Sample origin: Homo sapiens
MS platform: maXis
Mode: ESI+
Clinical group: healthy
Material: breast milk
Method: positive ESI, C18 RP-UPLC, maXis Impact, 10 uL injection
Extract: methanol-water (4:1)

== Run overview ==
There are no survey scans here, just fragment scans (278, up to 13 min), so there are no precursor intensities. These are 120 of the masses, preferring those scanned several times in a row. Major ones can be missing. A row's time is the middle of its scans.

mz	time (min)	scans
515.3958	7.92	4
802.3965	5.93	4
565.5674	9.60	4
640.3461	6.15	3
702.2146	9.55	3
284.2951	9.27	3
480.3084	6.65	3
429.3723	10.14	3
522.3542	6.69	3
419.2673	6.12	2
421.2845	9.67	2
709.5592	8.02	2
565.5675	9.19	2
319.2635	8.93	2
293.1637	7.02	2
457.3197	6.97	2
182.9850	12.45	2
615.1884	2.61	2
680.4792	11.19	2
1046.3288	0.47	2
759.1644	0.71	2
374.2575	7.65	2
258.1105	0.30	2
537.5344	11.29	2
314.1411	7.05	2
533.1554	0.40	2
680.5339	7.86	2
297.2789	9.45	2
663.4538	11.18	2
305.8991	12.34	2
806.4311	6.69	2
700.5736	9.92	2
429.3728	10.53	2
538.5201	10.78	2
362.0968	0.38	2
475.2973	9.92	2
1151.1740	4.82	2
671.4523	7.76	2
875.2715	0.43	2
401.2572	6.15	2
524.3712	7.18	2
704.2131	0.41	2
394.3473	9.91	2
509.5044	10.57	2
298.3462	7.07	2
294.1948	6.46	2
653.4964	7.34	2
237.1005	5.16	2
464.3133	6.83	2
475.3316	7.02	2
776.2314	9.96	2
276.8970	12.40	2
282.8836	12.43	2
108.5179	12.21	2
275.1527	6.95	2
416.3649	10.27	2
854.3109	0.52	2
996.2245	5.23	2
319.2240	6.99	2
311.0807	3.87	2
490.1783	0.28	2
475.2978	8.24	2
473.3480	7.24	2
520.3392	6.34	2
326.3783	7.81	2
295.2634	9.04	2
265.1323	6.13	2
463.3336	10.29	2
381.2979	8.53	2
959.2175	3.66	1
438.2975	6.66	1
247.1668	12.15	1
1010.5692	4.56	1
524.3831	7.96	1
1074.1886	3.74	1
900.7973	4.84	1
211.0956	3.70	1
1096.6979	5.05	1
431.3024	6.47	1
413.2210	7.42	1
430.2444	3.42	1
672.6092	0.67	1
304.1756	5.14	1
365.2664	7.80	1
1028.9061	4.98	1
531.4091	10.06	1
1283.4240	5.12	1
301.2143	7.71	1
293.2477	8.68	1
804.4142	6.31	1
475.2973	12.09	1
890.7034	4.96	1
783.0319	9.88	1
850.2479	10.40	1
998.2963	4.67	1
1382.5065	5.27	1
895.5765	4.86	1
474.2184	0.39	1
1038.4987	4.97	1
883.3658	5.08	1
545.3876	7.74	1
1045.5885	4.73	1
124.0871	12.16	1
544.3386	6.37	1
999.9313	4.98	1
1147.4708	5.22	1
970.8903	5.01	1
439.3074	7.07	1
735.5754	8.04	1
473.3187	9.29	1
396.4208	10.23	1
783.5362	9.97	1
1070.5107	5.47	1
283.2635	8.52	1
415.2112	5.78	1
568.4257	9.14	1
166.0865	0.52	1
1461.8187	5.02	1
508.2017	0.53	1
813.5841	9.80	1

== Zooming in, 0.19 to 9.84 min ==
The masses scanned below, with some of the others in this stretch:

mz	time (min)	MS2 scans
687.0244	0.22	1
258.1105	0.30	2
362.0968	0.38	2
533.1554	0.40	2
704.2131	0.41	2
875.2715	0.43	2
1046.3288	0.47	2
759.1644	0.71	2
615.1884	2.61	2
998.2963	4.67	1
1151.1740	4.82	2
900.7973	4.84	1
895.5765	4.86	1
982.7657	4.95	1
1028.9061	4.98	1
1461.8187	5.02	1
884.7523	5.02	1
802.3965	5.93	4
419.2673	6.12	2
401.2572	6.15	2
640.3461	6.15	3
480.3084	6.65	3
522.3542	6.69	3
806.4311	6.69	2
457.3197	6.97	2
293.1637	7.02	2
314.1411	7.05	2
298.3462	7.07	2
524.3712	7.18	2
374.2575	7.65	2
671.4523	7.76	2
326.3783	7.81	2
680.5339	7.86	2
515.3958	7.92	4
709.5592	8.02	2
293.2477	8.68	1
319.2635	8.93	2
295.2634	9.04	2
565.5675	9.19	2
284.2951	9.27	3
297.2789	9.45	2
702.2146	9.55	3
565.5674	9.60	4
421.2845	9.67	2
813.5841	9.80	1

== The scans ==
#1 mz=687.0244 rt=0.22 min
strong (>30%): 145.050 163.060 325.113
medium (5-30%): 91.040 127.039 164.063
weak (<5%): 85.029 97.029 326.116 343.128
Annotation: Fragments with one fitting formula: 127.039 C6H7O3+, 91.040 C3H7O3+.

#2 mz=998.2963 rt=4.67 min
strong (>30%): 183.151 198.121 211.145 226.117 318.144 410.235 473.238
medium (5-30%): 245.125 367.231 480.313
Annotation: Not annotated.

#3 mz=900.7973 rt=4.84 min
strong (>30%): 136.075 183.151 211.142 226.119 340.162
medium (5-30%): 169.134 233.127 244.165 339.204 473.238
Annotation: Fragments with one fitting formula: 169.134 C9H17N2O+.

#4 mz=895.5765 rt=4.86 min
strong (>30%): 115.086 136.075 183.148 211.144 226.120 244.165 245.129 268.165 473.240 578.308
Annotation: Fragments with one fitting formula: 115.086 C5H11N2O+.

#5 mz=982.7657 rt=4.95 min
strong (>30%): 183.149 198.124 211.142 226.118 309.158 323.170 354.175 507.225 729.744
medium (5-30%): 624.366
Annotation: No annotation.

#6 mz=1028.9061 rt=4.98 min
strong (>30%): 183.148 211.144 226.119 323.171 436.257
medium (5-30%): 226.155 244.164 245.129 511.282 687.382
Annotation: Unassigned.

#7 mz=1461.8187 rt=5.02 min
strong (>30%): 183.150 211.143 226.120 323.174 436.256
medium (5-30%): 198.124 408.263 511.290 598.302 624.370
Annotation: No annotation.

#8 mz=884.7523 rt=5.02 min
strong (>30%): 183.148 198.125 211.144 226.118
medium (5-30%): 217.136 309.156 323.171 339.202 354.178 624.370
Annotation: No annotation.

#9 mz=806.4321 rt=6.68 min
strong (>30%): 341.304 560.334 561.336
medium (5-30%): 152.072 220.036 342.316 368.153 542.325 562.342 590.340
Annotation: Fragments with one fitting formula: 152.072 C8H10NO2+.

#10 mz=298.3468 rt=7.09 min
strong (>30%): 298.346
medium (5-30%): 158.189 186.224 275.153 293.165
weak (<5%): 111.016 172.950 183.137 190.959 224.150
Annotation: Best ion formula, uncertain: C20H44N+.

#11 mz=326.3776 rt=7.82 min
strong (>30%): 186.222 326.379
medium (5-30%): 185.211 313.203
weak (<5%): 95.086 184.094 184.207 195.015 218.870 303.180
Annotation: C22H48N+; most likely C22H48N as [M]+. No structure assigned.
Peaks:
  184.207 C12H26N+ loss of C10H22
  186.222 C12H28N+ loss of C10H20
  326.379 C22H48N+ (precursor)

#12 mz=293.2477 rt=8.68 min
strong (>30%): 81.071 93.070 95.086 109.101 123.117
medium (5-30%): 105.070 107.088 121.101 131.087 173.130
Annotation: A weak lead: FA 18:3 methyl ester, C19H32O2, [M+H]+.
Peaks:
  93.070 C7H9+
  95.086 C7H11+ loss of C12H22O2
  105.070 C8H9+ loss of C11H24O2
  109.101 C8H13+ loss of C11H20O2
  121.101 C9H13+ loss of C10H20O2
  123.117 C9H15+ loss of C10H18O2

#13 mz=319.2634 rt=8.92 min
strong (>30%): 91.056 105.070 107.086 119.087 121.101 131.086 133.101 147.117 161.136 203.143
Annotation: A weak lead: FA 20:4 methyl ester, C21H34O2, [M+H]+.
Peaks:
  105.070 C8H9+
  107.086 C8H11+
  119.087 C9H11+
  121.101 C9H13+ loss of C12H22O2
  131.086 C10H11+ loss of C11H24O2
  133.101 C10H13+ loss of C11H22O2
  147.117 C11H15+ loss of C10H20O2
  203.143 C14H19O+ loss of C7H16O

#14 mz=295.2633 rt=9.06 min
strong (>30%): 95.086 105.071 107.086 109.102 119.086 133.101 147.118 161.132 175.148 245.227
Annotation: C19H35O2+; most likely C19H34O2 as [M+H]+. No structure assigned.
Peaks:
  95.086 C7H11+
  105.071 C8H9+
  107.086 C8H11+ loss of C11H24O2
  109.102 C8H13+ loss of C11H22O2
  119.086 C9H11+
  133.101 C10H13+
  161.132 C12H17+
  245.227 C18H29+

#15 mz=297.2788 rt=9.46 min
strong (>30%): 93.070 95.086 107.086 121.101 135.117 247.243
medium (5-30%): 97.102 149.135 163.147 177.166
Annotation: C19H37O2+; most likely C19H36O2 as [M+H]+. No structure assigned.
Peaks:
  93.070 C7H9+
  95.086 C7H11+
  97.102 C7H13+
  107.086 C8H11+
  121.101 C9H13+
  135.117 C10H15+
  247.243 C18H31+

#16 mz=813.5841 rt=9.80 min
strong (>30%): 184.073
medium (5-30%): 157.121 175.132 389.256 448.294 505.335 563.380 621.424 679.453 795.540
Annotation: No annotation.

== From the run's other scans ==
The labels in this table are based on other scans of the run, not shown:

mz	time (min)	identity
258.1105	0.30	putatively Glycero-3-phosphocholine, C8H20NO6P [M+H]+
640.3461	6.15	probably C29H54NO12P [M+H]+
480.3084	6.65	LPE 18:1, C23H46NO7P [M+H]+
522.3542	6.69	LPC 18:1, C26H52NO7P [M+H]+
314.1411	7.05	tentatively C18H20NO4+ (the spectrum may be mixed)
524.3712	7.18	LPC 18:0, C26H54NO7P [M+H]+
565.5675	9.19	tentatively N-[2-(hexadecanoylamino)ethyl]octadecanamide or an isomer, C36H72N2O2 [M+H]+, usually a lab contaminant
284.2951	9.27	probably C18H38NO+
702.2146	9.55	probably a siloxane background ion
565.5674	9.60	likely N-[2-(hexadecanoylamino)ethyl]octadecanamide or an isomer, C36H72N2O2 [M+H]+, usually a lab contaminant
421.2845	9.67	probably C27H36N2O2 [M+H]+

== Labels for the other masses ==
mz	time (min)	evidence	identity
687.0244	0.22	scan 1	unassigned
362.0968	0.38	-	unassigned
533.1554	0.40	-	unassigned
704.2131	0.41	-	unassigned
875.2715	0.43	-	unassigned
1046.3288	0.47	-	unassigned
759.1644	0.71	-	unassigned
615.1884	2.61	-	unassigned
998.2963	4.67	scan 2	unassigned
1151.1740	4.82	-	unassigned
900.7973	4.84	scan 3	unassigned
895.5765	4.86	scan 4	unassigned
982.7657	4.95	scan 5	unassigned
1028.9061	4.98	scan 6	unassigned
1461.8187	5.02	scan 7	unassigned
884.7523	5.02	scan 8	unassigned
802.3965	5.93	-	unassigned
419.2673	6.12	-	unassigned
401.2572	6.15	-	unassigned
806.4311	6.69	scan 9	unassigned
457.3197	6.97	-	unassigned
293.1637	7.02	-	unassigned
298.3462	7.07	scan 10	tentatively C20H44N+
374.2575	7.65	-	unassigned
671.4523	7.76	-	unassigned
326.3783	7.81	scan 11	probably C22H48N [M]+
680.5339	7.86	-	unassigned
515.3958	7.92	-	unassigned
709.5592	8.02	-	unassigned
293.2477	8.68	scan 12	tentatively FA 18:3 methyl ester, C19H32O2 [M+H]+
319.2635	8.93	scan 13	tentatively FA 20:4 methyl ester, C21H34O2 [M+H]+
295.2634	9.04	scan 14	probably C19H34O2 [M+H]+
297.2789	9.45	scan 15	probably C19H36O2 [M+H]+
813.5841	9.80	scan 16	unassigned